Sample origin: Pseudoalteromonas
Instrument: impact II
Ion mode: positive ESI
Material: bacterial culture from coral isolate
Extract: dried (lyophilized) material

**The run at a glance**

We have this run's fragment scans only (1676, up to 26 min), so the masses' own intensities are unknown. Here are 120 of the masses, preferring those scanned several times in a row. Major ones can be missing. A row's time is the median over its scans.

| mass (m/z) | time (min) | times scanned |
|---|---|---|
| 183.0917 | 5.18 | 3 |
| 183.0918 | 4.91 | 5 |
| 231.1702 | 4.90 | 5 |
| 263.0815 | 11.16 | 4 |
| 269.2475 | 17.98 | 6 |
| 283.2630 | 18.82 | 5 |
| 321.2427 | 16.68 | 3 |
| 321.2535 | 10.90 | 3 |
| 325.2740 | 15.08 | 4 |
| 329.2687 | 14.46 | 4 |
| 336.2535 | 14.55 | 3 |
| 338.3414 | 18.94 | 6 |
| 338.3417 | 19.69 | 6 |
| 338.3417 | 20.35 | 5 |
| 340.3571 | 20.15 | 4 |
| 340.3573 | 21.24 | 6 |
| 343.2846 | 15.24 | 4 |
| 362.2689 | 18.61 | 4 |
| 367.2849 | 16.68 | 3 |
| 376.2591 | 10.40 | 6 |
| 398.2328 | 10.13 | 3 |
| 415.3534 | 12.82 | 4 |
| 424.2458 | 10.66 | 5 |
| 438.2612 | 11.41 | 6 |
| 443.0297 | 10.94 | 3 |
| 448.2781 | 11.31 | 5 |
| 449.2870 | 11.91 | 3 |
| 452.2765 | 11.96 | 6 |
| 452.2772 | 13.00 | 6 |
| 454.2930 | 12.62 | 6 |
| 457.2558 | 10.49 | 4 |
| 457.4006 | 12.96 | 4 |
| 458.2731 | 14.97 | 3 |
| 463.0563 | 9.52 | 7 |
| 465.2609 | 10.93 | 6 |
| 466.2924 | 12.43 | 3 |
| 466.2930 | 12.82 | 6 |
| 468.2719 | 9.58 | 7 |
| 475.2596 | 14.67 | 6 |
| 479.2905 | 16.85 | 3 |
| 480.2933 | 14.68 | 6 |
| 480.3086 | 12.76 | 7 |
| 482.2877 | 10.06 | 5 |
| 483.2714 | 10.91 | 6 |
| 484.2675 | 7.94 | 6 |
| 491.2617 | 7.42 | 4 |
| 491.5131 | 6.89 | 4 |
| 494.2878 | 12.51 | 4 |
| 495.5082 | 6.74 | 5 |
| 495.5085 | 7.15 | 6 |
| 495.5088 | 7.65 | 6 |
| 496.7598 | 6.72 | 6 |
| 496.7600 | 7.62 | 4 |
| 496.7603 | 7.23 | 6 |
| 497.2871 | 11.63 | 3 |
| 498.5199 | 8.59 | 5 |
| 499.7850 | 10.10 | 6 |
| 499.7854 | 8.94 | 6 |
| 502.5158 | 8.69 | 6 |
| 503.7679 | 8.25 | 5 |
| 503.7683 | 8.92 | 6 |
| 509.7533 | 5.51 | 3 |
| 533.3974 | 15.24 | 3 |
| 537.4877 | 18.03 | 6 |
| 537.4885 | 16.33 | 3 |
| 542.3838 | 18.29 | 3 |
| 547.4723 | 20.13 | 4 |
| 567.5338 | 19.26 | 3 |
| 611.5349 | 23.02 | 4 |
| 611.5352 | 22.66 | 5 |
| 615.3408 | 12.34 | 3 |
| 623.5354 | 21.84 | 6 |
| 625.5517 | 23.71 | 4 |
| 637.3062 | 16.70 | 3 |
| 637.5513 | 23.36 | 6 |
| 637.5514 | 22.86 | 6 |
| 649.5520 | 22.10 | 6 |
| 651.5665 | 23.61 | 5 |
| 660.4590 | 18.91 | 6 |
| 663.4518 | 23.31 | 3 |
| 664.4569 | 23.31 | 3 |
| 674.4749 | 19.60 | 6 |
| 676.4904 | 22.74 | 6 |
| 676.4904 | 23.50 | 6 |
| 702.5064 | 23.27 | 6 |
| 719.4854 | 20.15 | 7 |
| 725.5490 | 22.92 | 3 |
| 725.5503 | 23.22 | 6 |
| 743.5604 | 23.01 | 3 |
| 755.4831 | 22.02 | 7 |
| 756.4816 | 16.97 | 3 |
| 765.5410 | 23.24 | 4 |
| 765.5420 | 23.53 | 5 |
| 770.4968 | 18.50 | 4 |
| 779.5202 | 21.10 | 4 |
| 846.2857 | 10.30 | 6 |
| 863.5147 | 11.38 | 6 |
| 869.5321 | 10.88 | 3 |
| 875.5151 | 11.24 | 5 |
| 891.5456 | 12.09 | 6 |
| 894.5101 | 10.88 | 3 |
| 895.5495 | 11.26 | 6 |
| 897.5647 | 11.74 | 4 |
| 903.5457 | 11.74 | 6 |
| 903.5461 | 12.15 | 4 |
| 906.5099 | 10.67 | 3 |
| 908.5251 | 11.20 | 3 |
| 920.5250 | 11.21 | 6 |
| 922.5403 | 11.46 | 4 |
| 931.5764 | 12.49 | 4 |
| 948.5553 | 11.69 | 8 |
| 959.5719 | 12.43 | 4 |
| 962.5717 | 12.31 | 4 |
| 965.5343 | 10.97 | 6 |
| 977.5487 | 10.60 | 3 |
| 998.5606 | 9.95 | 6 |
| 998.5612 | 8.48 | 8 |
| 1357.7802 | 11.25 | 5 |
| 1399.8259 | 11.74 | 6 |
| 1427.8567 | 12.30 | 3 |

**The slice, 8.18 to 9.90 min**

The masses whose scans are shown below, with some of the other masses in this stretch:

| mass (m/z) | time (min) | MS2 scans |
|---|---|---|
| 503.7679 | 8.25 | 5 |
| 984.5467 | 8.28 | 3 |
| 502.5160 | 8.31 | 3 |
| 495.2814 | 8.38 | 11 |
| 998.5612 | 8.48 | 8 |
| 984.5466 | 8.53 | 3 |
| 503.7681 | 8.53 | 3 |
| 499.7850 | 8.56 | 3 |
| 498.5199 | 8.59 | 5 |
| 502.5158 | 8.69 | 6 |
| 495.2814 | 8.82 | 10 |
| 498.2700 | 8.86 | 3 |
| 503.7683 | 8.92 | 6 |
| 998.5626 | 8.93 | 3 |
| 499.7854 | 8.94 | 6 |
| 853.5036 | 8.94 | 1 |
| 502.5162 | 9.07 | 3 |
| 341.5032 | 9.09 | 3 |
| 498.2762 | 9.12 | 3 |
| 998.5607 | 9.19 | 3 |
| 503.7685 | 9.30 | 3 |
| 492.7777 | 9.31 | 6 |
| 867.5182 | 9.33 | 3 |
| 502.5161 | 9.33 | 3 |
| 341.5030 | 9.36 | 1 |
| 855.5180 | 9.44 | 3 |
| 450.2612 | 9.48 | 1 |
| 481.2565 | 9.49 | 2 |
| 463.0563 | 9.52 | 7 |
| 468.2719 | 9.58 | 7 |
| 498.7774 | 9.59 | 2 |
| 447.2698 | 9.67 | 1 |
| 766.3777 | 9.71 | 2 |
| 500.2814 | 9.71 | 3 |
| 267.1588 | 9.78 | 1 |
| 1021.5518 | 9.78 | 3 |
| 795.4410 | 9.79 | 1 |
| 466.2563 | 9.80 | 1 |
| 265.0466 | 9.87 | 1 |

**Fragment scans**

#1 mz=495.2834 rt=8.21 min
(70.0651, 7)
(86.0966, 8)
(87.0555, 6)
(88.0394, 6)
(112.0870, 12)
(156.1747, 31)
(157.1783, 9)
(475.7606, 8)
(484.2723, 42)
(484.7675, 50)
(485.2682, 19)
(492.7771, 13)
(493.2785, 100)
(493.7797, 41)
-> Low-mass fragments fit 156.1747 C10H22N+, 112.0870 C5H10N3+, 88.0394 C3H6NO2+, 87.0555 C3H7N2O+, 86.0966 C5H12N+, 70.0651 C4H8N+.

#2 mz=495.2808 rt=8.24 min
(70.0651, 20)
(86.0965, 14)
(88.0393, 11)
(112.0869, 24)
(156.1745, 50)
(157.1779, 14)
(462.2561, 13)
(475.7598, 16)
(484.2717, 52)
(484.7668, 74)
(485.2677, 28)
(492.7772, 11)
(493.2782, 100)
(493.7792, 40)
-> Low-mass fragments fit 156.1745 C10H22N+, 112.0869 C5H10N3+, 88.0393 C3H6NO2+, 86.0965 C5H12N+, 70.0651 C4H8N+.

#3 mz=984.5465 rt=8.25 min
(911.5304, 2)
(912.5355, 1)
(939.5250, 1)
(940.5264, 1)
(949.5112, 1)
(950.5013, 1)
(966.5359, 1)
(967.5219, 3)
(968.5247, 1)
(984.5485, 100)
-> Precursor loses NH3 to 967.5219, H2O to 966.5359, H2O + NH3 to 949.5112, CH3NO to 939.5250.

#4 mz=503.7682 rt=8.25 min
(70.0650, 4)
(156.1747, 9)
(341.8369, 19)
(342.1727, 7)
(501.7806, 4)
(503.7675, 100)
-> Low-mass fragments fit 156.1747 C10H22N+, 70.0650 C4H8N+.

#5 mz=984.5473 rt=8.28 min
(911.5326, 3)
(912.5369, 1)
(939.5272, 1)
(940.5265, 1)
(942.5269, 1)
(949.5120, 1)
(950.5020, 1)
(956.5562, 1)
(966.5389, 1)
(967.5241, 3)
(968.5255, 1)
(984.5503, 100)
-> Precursor loses H2O to 966.5389, H2O + NH3 to 949.5120, CH3NO to 939.5272.

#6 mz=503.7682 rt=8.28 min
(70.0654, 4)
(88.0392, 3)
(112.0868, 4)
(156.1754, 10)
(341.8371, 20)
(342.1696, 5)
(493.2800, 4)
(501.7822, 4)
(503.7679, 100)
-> Low-mass fragments fit 112.0868 C5H10N3+, 88.0392 C3H6NO2+, 70.0654 C4H8N+.

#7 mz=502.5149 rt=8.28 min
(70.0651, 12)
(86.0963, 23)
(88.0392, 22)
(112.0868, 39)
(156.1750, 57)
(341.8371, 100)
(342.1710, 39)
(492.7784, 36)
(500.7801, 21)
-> Low-mass fragments fit 156.1750 C10H22N+, 112.0868 C5H10N3+, 88.0392 C3H6NO2+, 86.0963 C5H12N+, 70.0651 C4H8N+.

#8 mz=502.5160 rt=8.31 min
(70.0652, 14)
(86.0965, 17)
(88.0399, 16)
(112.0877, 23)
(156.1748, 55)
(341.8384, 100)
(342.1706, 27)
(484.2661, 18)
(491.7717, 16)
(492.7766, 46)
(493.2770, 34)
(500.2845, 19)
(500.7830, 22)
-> Low-mass fragments fit 156.1748 C10H22N+, 88.0399 C3H6NO2+, 86.0965 C5H12N+, 70.0652 C4H8N+.

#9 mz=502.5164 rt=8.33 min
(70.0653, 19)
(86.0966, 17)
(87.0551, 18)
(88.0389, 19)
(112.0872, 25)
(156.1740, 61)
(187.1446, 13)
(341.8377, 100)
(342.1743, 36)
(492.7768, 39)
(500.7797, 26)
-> Low-mass fragments fit 156.1740 C10H22N+, 88.0389 C3H6NO2+, 87.0551 C3H7N2O+, 86.0966 C5H12N+, 70.0653 C4H8N+.

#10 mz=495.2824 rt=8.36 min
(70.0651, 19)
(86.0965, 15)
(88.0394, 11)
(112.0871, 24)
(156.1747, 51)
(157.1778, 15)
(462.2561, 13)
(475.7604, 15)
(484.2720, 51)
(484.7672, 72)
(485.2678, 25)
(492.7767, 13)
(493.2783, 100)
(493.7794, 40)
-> Low-mass fragments fit 156.1747 C10H22N+, 112.0871 C5H10N3+, 88.0394 C3H6NO2+, 86.0965 C5H12N+, 70.0651 C4H8N+.

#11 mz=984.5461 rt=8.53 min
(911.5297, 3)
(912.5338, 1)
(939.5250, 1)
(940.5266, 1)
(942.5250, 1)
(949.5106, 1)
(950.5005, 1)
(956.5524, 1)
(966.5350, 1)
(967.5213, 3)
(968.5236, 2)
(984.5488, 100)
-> Precursor loses NH3 to 967.5213, H2O to 966.5350, H2O + NH3 to 949.5106, CH3NO to 939.5250.

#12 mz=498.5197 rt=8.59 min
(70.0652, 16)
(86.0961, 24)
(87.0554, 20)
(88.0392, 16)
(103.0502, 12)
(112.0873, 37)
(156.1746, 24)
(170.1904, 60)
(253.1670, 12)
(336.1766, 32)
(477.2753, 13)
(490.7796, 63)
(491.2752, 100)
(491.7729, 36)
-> Low-mass fragments fit 170.1904 C11H24N+, 156.1746 C10H22N+, 103.0502 C3H7N2O2+, 88.0392 C3H6NO2+, 87.0554 C3H7N2O+, 86.0961 C5H12N+, 70.0652 C4H8N+.

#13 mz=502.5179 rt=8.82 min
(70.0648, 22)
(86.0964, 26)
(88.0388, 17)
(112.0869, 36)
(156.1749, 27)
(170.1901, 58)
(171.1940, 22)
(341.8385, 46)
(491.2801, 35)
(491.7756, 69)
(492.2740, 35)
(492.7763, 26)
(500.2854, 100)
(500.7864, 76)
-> Low-mass fragments fit 170.1901 C11H24N+, 156.1749 C10H22N+, 112.0869 C5H10N3+, 88.0388 C3H6NO2+, 86.0964 C5H12N+, 70.0648 C4H8N+.

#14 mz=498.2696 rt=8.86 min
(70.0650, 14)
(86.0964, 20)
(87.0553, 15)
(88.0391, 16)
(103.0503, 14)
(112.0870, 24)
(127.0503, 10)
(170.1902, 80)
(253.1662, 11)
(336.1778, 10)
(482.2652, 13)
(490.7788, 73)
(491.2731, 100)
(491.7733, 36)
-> Low-mass fragments fit 170.1902 C11H24N+, 127.0503 C5H7N2O2+, 112.0870 C5H10N3+, 103.0503 C3H7N2O2+, 88.0391 C3H6NO2+, 87.0553 C3H7N2O+, 86.0964 C5H12N+, 70.0650 C4H8N+.

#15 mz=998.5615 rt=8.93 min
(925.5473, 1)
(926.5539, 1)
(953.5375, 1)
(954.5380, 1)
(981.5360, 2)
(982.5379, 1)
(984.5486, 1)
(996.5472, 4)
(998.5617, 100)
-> Precursor loses NH3 to 981.5360, CH3NO to 953.5375.

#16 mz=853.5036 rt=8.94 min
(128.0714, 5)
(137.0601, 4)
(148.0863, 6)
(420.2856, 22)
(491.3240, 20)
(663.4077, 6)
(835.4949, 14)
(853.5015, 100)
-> Precursor loses H2O to 835.4949. Low-mass fragments fit 148.0863 C8H10N3+, 137.0601 C8H9O2+.

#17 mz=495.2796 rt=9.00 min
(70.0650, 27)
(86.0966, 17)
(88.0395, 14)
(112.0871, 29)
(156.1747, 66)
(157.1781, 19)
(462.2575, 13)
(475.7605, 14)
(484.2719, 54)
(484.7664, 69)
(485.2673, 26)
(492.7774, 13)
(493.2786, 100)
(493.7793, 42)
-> Low-mass fragments fit 156.1747 C10H22N+, 112.0871 C5H10N3+, 88.0395 C3H6NO2+, 86.0966 C5H12N+, 70.0650 C4H8N+.

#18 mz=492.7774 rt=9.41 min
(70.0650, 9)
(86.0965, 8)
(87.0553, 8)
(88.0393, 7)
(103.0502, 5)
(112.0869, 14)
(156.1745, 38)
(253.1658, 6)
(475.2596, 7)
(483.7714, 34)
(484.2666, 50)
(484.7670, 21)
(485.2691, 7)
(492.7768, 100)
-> Low-mass fragments fit 156.1745 C10H22N+, 112.0869 C5H10N3+, 103.0502 C3H7N2O2+, 88.0393 C3H6NO2+, 87.0553 C3H7N2O+, 86.0965 C5H12N+, 70.0650 C4H8N+.

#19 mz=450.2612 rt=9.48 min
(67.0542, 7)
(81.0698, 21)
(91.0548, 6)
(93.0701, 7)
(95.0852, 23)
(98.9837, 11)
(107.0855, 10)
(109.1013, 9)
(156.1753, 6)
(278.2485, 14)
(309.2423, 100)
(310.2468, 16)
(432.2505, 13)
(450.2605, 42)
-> lysophosphatidylethanolamine; LPE 16:2; C21H40NO7P; [M+H]+. The chain is known only by its carbons and double bonds.
Assigned peaks: m/z 67.0542 C5H7+ | m/z 81.0698 C6H9+ | m/z 91.0548 C7H7+ | m/z 93.0701 C7H9+ | m/z 95.0852 C7H11+ | m/z 98.9837 H4O4P+ | m/z 107.0855 C8H11+ | m/z 109.1013 C8H13+ | m/z 156.1753 C10H22N+ | m/z 278.2485 C18H32NO+ | m/z 309.2423 C19H33O3+ | m/z 432.2505 C21H39NO6P+ loss of H2O | m/z 450.2605 precursor

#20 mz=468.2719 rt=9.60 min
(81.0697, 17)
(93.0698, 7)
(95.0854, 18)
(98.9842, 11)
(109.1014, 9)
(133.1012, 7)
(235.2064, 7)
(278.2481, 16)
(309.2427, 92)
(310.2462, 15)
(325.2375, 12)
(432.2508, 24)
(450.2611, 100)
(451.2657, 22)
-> Tentatively the lipid LPE 16:1;O (C21H42NO8P, [M+H]+). Estimated probability 0.59.
Assigned peaks: m/z 81.0697 C6H9+ | m/z 93.0698 C7H9+ | m/z 95.0854 C7H11+ | m/z 98.9842 H4O4P+ | m/z 109.1014 C8H13+ | m/z 133.1012 C10H13+ | m/z 235.2064 C16H27O+ | m/z 278.2481 C18H32NO+ | m/z 309.2427 C19H33O3+ | m/z 325.2375 C19H33O4+ | m/z 432.2508 C21H39NO6P+ loss of 2 H2O | m/z 450.2611 C21H41NO7P+ loss of H2O

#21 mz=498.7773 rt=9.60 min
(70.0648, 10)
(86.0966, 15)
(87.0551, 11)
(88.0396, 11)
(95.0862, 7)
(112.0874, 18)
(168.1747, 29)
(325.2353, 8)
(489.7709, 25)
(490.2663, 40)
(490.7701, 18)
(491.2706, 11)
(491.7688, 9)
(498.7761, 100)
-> Low-mass fragments fit 168.1747 C11H22N+, 95.0862 C7H11+, 88.0396 C3H6NO2+, 87.0551 C3H7N2O+, 86.0966 C5H12N+, 70.0648 C4H8N+.

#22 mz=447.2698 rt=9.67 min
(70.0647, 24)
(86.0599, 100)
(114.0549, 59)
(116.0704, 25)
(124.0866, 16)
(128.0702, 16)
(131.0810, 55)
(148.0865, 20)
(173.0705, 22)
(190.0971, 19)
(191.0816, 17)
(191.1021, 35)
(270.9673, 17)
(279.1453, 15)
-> Low-mass fragments fit 148.0865 C8H10N3+, 131.0810 C5H11N2O2+, 124.0866 C6H10N3+, 116.0704 C5H10NO2+, 114.0549 C5H8NO2+, 86.0599 C4H8NO+, 70.0647 C4H8N+.

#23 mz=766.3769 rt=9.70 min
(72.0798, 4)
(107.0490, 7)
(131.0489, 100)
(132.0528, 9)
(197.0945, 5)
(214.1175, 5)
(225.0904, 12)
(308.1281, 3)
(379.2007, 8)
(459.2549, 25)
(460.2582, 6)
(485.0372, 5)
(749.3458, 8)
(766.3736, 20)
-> Ion C38H52N7O10+, likely [M+H]+ of C38H51N7O10; structure open. Estimated probability 0.99.
Possible structures for C38H51N7O10 [M+H]+ (probability): Alterochromide A', CC(C)CC1NC(=O)C(CC(N)=O)NC(=O)C(CC(N)=O)NC(=O)C(C(C)C)NC(=O)C(NC(=O)C=CC=CC=CC=Cc2ccc(O)cc2)C(C)OC1=O: 0.09 | Alterochromide A, CCC(C)C1NC(=O)C(CC(N)=O)NC(=O)C(CC(N)=O)NC(=O)C(C(C)C)NC(=O)C(NC(=O)C=CC=CC=CC=Cc2ccc(O)cc2)C(C)OC1=O: 0.03 | something else: 0.88
Assigned peaks: m/z 107.0490 C7H7O+ | m/z 131.0489 C9H7O+ | m/z 225.0904 C15H13O2+ | m/z 379.2007 C23H27N2O3+ | m/z 459.2549 C19H35N6O7+ | m/z 766.3736 precursor

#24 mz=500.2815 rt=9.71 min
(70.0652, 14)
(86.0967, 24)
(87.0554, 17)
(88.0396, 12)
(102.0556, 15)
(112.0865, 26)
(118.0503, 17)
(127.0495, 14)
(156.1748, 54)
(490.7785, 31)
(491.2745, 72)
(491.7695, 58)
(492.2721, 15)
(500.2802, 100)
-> Low-mass fragments fit 156.1748 C10H22N+, 127.0495 C5H7N2O2+, 118.0503 C4H8NO3+, 112.0865 C5H10N3+, 102.0556 C4H8NO2+, 88.0396 C3H6NO2+, 87.0554 C3H7N2O+, 86.0967 C5H12N+, 70.0652 C4H8N+.

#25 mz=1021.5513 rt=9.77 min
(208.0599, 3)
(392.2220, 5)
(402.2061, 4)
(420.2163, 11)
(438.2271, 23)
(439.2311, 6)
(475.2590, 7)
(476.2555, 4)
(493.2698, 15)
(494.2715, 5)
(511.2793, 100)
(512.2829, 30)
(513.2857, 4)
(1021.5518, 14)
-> The ion is C58H77N4O12+. Estimated probability 0.96.
Assigned peaks: m/z 392.2220 C25H30NO3+ | m/z 402.2061 C26H28NO3+ | m/z 420.2163 C26H30NO4+ | m/z 438.2271 C26H32NO5+ | m/z 511.2793 C29H39N2O6+ | m/z 1021.5518 precursor

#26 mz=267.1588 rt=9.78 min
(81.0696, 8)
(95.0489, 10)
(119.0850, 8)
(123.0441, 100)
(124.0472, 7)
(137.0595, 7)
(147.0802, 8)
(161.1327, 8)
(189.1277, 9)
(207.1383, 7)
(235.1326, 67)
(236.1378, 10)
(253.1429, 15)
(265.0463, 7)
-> Ion C15H23O4+, likely [M+H]+ of C15H22O4; structure open. Estimated probability 0.98.
Assigned peaks: m/z 81.0696 C6H9+ | m/z 95.0489 C6H7O+ | m/z 119.0850 C9H11+ | m/z 123.0441 C7H7O2+ | m/z 137.0595 C8H9O2+ | m/z 147.0802 C10H11O+ | m/z 161.1327 C12H17+ | m/z 189.1277 C13H17O+ loss of C2H6O3 | m/z 207.1383 C13H19O2+ loss of C2H4O2 | m/z 235.1326 C14H19O3+ loss of CH4O | m/z 253.1429 C14H21O4+ loss of CH2

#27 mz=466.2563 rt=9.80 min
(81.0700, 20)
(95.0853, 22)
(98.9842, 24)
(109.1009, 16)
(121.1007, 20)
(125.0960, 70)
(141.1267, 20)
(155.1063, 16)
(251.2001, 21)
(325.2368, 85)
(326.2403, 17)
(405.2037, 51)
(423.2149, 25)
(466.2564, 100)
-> Probably PE 16:1, C21H40NO8P, as [M+H]+. Estimated probability 0.73.
Assigned peaks: m/z 81.0700 C6H9+ | m/z 95.0853 C7H11+ | m/z 98.9842 H4O4P+ | m/z 109.1009 C8H13+ | m/z 121.1007 C9H13+ | m/z 125.0960 C8H13O+ | m/z 141.1267 C9H17O+ | m/z 155.1063 C9H15O2+ | m/z 251.2001 C16H27O2+ | m/z 325.2368 C19H33O4+ | m/z 405.2037 C19H34O7P+ loss of C2H7NO | m/z 423.2149 C19H36O8P+ loss of C2H5N | m/z 466.2564 precursor

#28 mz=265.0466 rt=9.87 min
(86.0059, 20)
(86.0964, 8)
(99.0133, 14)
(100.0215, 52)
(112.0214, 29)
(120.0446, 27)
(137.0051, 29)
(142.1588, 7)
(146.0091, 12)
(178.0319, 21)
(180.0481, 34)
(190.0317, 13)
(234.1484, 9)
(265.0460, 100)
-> Ion C12H13N2OS2+, likely [M+H]+ of C12H12N2OS2; structure open. Estimated probability 0.96.
Possible structures for C12H12N2OS2 [M+H]+ (probability): Oc1ccccc1C1=NC(C2N=CCS2)CS1 (in silico): 0.15 | something else: 0.85
Assigned peaks: m/z 86.0059 C3H4NS+ | m/z 100.0215 C4H6NS+ | m/z 112.0214 C5H6NS+ | m/z 120.0446 C7H6NO+ | m/z 137.0051 C7H5OS+ | m/z 146.0091 C5H8NS2+ | m/z 178.0319 C9H8NOS+ loss of C3H5NS | m/z 180.0481 C9H10NOS+ loss of C3H3NS | m/z 190.0317 C10H8NOS+ loss of C2H5NS | m/z 265.0460 precursor

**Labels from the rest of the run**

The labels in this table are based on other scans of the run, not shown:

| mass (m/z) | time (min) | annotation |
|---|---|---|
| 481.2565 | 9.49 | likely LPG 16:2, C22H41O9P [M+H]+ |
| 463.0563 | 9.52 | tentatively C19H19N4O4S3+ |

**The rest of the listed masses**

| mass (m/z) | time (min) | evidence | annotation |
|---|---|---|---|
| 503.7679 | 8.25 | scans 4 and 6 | unknown |
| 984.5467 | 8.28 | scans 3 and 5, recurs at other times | unknown (perhaps background, or a peak's tail) |
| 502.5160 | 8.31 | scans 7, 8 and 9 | unknown |
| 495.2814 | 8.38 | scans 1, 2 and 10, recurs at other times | unknown (perhaps background, or a peak's tail) |
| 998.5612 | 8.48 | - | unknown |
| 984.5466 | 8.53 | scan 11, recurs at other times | unknown (perhaps background, or a peak's tail) |
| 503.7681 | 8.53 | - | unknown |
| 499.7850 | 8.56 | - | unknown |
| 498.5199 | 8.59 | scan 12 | unknown |
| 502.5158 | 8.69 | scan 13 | unknown |
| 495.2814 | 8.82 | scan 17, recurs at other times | unknown (perhaps background, or a peak's tail) |
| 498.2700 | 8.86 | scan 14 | unknown |
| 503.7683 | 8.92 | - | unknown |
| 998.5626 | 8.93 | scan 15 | unknown |
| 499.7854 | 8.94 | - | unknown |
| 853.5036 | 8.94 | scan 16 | unknown |
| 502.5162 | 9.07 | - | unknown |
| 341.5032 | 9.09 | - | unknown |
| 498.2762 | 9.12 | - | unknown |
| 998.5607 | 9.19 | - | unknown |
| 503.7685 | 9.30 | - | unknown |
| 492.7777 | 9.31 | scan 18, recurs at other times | unknown (perhaps background, or a peak's tail) |
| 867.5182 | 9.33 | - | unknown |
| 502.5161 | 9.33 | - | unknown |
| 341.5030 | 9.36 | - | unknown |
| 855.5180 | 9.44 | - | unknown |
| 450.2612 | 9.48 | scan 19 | LPE 16:2, C21H40NO7P [M+H]+ |
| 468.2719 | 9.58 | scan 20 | tentatively LPE 16:1;O, C21H42NO8P [M+H]+ |
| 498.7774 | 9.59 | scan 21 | unknown |
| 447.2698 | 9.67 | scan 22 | unknown |
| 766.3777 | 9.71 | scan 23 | probably C38H51N7O10 [M+H]+ |
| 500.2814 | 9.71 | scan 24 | unknown |
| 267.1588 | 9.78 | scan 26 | probably C15H22O4 [M+H]+ |
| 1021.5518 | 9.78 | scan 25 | C58H77N4O12+ |
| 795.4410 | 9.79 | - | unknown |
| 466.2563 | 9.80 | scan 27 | likely PE 16:1, C21H40NO8P [M+H]+ |
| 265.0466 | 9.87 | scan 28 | probably C12H12N2OS2 [M+H]+ |